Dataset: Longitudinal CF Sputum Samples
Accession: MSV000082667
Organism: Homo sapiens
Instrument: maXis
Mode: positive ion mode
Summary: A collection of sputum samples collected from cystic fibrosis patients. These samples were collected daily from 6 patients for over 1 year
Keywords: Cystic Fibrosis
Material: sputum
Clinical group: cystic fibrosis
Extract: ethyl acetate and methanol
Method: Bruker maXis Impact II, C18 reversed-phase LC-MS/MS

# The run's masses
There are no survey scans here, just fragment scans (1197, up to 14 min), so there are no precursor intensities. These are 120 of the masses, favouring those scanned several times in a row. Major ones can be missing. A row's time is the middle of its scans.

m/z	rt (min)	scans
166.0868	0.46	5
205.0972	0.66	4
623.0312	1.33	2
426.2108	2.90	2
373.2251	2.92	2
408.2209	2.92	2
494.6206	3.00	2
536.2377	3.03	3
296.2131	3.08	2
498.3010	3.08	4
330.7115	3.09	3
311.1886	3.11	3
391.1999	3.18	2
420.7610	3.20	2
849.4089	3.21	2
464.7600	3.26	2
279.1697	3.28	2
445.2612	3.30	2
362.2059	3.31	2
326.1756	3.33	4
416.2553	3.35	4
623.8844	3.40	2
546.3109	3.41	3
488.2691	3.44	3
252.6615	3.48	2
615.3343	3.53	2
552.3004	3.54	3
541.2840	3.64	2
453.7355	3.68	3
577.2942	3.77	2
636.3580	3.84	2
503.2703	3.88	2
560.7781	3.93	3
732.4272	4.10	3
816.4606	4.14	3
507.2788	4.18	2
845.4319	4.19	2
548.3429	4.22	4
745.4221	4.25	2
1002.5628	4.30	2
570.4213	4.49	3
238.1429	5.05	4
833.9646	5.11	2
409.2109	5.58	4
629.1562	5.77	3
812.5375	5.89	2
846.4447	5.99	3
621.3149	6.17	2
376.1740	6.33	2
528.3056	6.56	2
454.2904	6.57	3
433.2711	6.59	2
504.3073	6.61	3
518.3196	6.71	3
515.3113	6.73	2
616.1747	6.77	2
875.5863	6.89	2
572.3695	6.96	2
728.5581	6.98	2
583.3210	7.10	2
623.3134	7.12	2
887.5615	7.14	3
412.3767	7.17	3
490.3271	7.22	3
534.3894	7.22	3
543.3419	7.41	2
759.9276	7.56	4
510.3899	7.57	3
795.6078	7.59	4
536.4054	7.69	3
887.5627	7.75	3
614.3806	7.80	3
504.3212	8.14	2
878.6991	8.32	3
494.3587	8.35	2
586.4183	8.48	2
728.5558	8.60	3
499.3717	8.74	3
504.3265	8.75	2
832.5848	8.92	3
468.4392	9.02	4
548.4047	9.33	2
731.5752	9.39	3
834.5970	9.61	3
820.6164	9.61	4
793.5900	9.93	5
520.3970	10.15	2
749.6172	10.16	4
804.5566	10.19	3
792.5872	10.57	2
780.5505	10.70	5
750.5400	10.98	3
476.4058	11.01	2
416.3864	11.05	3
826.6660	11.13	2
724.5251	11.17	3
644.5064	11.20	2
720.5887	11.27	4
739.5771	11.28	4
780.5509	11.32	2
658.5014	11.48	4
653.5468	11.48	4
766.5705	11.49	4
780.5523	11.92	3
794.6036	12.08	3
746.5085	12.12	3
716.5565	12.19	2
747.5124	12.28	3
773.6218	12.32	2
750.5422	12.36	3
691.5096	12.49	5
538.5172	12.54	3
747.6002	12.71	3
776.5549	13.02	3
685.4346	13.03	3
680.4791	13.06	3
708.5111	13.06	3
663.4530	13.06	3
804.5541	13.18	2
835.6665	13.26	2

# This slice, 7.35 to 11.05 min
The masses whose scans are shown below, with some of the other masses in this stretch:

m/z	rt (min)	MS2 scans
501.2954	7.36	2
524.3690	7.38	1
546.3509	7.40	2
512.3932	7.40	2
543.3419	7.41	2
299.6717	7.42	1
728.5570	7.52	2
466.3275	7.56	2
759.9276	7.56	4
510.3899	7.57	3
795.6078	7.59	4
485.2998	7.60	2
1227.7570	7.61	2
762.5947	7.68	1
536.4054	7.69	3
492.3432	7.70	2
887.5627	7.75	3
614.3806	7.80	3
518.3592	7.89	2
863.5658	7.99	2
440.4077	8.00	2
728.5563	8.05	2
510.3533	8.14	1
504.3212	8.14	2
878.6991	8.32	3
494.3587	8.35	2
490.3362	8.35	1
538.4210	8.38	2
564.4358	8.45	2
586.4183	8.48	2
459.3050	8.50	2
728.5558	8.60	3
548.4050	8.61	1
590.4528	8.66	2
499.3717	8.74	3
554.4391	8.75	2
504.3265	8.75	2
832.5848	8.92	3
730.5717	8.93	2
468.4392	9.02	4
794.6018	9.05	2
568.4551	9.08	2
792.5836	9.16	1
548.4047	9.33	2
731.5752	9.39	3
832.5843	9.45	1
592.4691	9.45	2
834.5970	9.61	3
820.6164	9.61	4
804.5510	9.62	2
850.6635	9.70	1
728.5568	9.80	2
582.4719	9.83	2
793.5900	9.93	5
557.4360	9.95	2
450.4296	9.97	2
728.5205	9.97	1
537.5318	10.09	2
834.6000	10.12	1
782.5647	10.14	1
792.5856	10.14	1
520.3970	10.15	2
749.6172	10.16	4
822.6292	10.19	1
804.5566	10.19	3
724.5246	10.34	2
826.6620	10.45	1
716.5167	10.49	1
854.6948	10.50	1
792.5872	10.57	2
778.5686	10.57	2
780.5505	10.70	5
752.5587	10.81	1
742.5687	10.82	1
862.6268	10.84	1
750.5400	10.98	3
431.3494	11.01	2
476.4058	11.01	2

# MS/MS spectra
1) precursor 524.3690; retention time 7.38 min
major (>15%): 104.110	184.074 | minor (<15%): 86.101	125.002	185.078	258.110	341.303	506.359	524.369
The ion is C26H55NO7P+. Class: Glycerophospholipids.
Peak formulas, by exact mass: 184.074 C5H15NO4P+; 341.303 C21H41O3+; 524.369 C26H55NO7P+ precursor

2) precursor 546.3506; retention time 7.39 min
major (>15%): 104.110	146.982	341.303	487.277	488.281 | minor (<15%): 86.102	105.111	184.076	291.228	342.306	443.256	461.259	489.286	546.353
A weak lead: LPC 18:0, C26H54NO7P, [M+Na]+.
Peak formulas, by exact mass: 146.982 C2H5NaO4P+; 341.303 C21H41O3+; 487.277 C23H45NaO7P+; 546.353 C26H54NNaO7P+ precursor

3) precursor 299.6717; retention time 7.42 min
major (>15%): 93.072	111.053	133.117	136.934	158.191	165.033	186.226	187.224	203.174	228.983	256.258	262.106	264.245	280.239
Formula: undetermined. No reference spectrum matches.

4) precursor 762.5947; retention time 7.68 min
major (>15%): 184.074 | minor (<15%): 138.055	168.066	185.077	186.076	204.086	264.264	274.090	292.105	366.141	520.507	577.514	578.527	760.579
Fragments are those of a phosphatidylcholine. Mass fits PC 34:0, C42H84NO8P, as [M+H]+.
Peak formulas, by exact mass: 138.055 C7H8NO2+; 168.066 C8H10NO3+; 184.074 C5H15NO4P+; 204.086 C8H14NO5+; 520.507 C34H66NO2+

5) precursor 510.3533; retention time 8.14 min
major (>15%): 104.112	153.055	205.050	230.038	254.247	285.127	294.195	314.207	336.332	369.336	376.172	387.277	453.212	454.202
Level 3: LPE 20:0 | C25H52NO7P | [M+H]+.
Peak formulas, by exact mass: 254.247 C16H32NO+; 314.207 C13H33NO5P+; 369.336 C23H45O3+

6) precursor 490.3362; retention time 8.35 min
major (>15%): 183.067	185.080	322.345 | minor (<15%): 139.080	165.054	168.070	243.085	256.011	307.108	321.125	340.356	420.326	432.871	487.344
Candidate ion formulas, none certain: C25H48NO8+, score 0.34. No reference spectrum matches.

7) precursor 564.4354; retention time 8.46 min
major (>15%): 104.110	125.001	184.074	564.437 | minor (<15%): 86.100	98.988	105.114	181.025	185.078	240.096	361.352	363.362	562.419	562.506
Tentative composition C30H63NO6P+. A better scan would help confirm this.
Peak formulas, by exact mass: 184.074 C5H15NO4P+; 564.437 C30H63NO6P+ precursor

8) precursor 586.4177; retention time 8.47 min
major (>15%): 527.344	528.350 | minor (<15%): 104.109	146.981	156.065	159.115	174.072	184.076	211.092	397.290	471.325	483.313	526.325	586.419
Likely the lipid LPC O-22:1 (C30H62NO6P, [M+Na]+).
Peak formulas, by exact mass: 146.981 C2H5NaO4P+; 156.065 C7H10NO3+; 527.344 C27H53NaO6P+; 586.419 C30H62NNaO6P+ precursor

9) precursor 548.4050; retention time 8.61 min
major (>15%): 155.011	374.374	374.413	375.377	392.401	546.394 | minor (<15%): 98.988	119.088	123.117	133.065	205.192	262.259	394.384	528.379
By mass alone: 123.117 C9H15+. Formula: undetermined. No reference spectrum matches.

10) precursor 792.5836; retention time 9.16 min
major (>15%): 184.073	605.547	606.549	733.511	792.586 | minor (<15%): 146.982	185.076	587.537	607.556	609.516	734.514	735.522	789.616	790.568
Level 4: C44H84NNaO7P+.
Peak formulas, by exact mass: 146.982 C2H5NaO4P+; 733.511 C41H75NaO7P+; 792.586 C44H84NNaO7P+ precursor

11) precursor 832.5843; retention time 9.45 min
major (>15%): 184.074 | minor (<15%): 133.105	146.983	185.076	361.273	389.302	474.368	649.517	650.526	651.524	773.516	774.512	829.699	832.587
[M+H]+ of PC 40:7, C48H82NO8P.
Peak formulas, by exact mass: 361.273 C23H37O3+; 832.587 C48H83NO8P+ precursor

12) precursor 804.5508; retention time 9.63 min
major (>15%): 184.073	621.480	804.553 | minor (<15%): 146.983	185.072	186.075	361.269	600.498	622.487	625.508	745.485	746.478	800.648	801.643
[M+H]+ of PC 38:7, C46H78NO8P.
Peak formulas, by exact mass: 146.983 C4H4O4P+; 184.073 C5H15NO4P+; 804.553 C46H79NO8P+ precursor

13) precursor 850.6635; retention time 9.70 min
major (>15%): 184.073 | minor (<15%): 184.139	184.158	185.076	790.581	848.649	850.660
[M+H]+ of PC O-42:5, C50H92NO7P (rule-based lipid annotation).
Peak formulas, by exact mass: 184.073 C5H15NO4P+; 850.660 C50H93NO7P+ precursor

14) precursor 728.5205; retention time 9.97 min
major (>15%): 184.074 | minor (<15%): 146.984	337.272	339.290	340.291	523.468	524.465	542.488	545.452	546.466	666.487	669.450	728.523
C40H75NO8P+; most likely C40H74NO8P as [M+H]+. No structure assigned. Class: Glycerophospholipids.
Peak formulas, by exact mass: 146.984 C4H4O4P+; 184.074 C5H15NO4P+; 337.272 C21H37O3+; 339.290 C21H39O3+; 523.468 C33H63O4+; 545.452 C35H61O4+; 669.450 C37H66O8P+; 728.523 C40H75NO8P+ precursor

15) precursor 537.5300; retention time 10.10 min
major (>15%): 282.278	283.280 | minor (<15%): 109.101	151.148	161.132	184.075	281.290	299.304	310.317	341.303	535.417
Tentatively N-[2-(hexadecanoylamino)ethyl]hexadecanamide, CCCCCCCCCCCCCCCC(=O)NCCNC(=O)CCCCCCCCCCCCCCC or a related isomer (C34H68N2O2, [M+H]+). Class: Fatty Acyls.
Peak formulas, by exact mass: 282.278 C18H36NO+; 299.304 C18H39N2O+

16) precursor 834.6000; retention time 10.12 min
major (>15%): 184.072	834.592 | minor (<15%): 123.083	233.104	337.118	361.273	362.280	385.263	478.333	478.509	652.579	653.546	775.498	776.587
Level 3: PC 40:6 | C48H84NO8P | [M+H]+.
Peak formulas, by exact mass: 184.072 C5H15NO4P+; 337.118 C17H22O5P+; 361.273 C23H37O3+; 362.280 C19H41NO3P+; 834.592 C48H85NO8P+ precursor

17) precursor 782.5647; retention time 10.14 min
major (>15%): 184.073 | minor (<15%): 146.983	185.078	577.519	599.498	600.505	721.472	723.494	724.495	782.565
Tentative: PC 34:1 (C42H82NO8P, [M+Na]+). Sum composition; the individual chains are not resolved. Compound class: phosphatidylcholine.
Peak formulas, by exact mass: 577.519 C37H69O4+; 599.498 C37H68NaO4+; 723.494 C39H73NaO8P+

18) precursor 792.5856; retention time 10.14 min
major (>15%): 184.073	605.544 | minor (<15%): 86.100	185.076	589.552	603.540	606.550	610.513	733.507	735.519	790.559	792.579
ether phosphatidylcholine; PC O-38:6; C46H82NO7P; [M+H]+.
Peak formulas, by exact mass: 184.073 C5H15NO4P+; 792.579 C46H83NO7P+ precursor

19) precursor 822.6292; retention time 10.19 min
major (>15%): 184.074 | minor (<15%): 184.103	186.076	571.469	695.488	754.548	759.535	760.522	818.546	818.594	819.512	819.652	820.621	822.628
ether phosphatidylcholine; PC O-40:5; C48H88NO7P; [M+H]+.
Peak formulas, by exact mass: 184.074 C5H15NO4P+

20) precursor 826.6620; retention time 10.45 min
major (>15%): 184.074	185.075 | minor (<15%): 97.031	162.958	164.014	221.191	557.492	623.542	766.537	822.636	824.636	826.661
Level 3: PC O-40:3 | C48H92NO7P | [M+H]+.
Peak formulas, by exact mass: 557.492 C37H65O3+; 826.661 C48H93NO7P+ precursor

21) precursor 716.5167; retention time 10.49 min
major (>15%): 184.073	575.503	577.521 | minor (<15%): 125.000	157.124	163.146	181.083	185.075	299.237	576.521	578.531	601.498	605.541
The ion is C39H75NO8P+. Class: Glycerophospholipids.
Peak formulas, by exact mass: 125.000 C2H6O4P+; 184.073 C5H15NO4P+; 299.237 C21H31O+; 575.503 C37H67O4+

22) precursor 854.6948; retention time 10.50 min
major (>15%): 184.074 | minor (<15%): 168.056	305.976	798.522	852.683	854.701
ether phosphatidylcholine; PC O-42:3; C50H96NO7P; [M+H]+.

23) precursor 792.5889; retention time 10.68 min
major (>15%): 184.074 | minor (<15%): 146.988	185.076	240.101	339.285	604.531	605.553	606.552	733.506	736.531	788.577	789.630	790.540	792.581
Lipid: PC O-38:6 (C46H82NO7P, [M+H]+).
Peak formulas, by exact mass: 240.101 C15H14NO2+; 604.531 C38H70NO4+; 792.581 C46H83NO7P+ precursor

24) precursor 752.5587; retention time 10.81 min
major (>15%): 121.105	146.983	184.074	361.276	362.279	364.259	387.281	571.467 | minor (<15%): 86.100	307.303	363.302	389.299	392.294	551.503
Tentative composition C43H79NO7P+.

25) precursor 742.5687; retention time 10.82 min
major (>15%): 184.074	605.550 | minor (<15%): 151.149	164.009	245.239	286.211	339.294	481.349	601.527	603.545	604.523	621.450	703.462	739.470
The ion is C40H82NNaO7P+. Class: Glycerophospholipids. Another ion of the same compound would help confirm this.
Peak formulas, by exact mass: 164.009 C2H8NNaO4P+; 184.074 C5H15NO4P+; 603.545 C36H76O4P+; 605.550 C39H73O4+

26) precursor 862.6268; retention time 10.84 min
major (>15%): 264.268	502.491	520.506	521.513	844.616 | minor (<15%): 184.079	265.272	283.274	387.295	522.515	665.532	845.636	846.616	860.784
Tentative: Hex2Cer 18:1;O2/16:0 (C46H87NO13, [M+H]+).
Peak formulas, by exact mass: 264.268 C18H34N+; 520.506 C34H66NO2+; 844.616 C46H86NO12+

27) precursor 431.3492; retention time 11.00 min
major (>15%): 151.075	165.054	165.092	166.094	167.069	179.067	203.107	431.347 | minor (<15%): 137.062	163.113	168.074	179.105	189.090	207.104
Tentative composition C28H47O3+. A better scan would help confirm this.
Peak formulas, by exact mass: 151.075 C9H11O2+; 165.054 C9H9O3+; 167.069 C9H11O3+; 189.090 C12H13O2+; 203.107 C13H15O2+; 431.347 C28H47O3+ precursor

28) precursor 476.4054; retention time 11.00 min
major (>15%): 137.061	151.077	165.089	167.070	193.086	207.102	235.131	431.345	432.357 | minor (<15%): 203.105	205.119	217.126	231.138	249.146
Tentative composition C30H54NO3+. A better scan would help confirm this.
Peak formulas, by exact mass: 167.070 C9H11O3+; 193.086 C11H13O3+; 207.102 C12H15O3+; 231.138 C15H19O2+; 432.357 C28H48O3+•

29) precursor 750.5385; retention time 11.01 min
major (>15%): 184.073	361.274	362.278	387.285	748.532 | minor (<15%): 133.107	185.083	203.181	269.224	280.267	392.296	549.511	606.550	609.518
The ion is C43H77NO7P+. Class: Glycerophospholipids.
Peak formulas, by exact mass: 184.073 C5H15NO4P+; 185.083 C12H11NO+•; 361.274 C23H37O3+

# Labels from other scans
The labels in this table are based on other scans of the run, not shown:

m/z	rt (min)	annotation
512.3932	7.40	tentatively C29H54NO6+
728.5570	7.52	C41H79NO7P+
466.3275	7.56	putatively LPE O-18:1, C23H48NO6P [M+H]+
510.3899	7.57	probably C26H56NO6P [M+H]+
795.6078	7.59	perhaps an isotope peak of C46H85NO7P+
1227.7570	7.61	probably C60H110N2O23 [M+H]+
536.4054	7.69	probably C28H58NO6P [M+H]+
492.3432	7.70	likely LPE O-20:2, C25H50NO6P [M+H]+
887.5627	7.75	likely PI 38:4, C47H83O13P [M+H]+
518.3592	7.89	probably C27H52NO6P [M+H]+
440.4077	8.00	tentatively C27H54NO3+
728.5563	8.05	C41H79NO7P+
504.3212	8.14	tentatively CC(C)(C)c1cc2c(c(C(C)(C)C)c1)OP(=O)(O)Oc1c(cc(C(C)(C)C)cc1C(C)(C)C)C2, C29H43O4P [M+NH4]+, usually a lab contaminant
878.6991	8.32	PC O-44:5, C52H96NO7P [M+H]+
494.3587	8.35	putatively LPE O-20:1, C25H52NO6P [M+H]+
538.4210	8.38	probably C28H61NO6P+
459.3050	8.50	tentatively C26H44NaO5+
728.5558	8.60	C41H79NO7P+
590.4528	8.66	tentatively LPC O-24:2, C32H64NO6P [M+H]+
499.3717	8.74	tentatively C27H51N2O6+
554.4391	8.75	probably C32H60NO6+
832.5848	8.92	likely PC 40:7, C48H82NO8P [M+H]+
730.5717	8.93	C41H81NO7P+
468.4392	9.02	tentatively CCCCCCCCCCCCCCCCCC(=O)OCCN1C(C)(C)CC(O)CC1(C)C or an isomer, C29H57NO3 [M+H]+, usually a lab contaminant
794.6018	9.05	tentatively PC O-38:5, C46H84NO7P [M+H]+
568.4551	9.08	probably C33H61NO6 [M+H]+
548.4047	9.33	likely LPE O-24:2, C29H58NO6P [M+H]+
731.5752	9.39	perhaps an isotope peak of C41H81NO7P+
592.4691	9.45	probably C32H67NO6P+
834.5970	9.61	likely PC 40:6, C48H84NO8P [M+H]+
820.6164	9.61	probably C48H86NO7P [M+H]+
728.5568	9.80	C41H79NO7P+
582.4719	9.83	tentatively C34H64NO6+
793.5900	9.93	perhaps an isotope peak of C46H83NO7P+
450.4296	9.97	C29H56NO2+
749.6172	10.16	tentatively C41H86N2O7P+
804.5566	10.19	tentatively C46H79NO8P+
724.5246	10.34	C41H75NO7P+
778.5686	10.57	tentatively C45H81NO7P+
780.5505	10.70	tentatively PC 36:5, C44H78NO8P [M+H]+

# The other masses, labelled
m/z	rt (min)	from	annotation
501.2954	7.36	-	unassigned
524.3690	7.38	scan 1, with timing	probably [M+H]+ of the molecule that gives 546.3509 (tentatively LPC 18:0)
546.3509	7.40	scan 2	tentatively LPC 18:0, C26H54NO7P [M+Na]+
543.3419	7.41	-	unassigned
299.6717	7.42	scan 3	unassigned
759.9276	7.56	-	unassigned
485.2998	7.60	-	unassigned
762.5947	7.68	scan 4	PC 34:0, C42H84NO8P [M+H]+
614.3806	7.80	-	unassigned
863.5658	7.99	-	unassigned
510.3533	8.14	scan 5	LPE 20:0, C25H52NO7P [M+H]+
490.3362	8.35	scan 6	unassigned
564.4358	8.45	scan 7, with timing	probably [M+H]+ of the molecule that gives 586.4183 (likely LPC O-22:1)
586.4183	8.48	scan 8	likely LPC O-22:1, C30H62NO6P [M+Na]+
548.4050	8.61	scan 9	unassigned
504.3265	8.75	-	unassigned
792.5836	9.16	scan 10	C44H84NNaO7P+
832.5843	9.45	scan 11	PC 40:7, C48H82NO8P [M+H]+
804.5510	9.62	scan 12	PC 38:7, C46H78NO8P [M+H]+
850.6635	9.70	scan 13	PC O-42:5, C50H92NO7P [M+H]+
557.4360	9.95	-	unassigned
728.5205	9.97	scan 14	probably C40H74NO8P [M+H]+
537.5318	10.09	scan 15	tentatively N-[2-(hexadecanoylamino)ethyl]hexadecanamide or an isomer, C34H68N2O2 [M+H]+, usually a lab contaminant
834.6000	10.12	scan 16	PC 40:6, C48H84NO8P [M+H]+
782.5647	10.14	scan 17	tentatively PC 34:1 or an isomer, C42H82NO8P [M+Na]+
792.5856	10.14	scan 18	PC O-38:6, C46H82NO7P [M+H]+
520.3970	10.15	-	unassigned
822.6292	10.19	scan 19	PC O-40:5, C48H88NO7P [M+H]+
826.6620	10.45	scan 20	PC O-40:3, C48H92NO7P [M+H]+
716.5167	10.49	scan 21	C39H75NO8P+
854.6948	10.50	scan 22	PC O-42:3, C50H96NO7P [M+H]+
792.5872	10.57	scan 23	PC O-38:6, C46H82NO7P [M+H]+
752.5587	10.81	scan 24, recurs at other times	tentatively C43H79NO7P+ (perhaps background, or a peak's tail)
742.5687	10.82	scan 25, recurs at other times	probably C40H82NNaO7P+ (perhaps background, or a peak's tail)
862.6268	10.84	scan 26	tentatively Hex2Cer 18:1;O2/16:0 or an isomer, C46H87NO13 [M+H]+
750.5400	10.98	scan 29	C43H77NO7P+
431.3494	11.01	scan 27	tentatively C28H47O3+
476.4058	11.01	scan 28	tentatively C30H54NO3+

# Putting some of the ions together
- At 7.40 min, 2 masses probably come from one molecule, tentatively LPC 18:0 (C26H54NO7P): 546.3509 [M+Na]+ and 524.3690 [M+H]+.
- At 8.48 min, 2 masses probably come from one molecule, likely LPC O-22:1 (C30H62NO6P): 586.4183 [M+Na]+ and 564.4358 [M+H]+.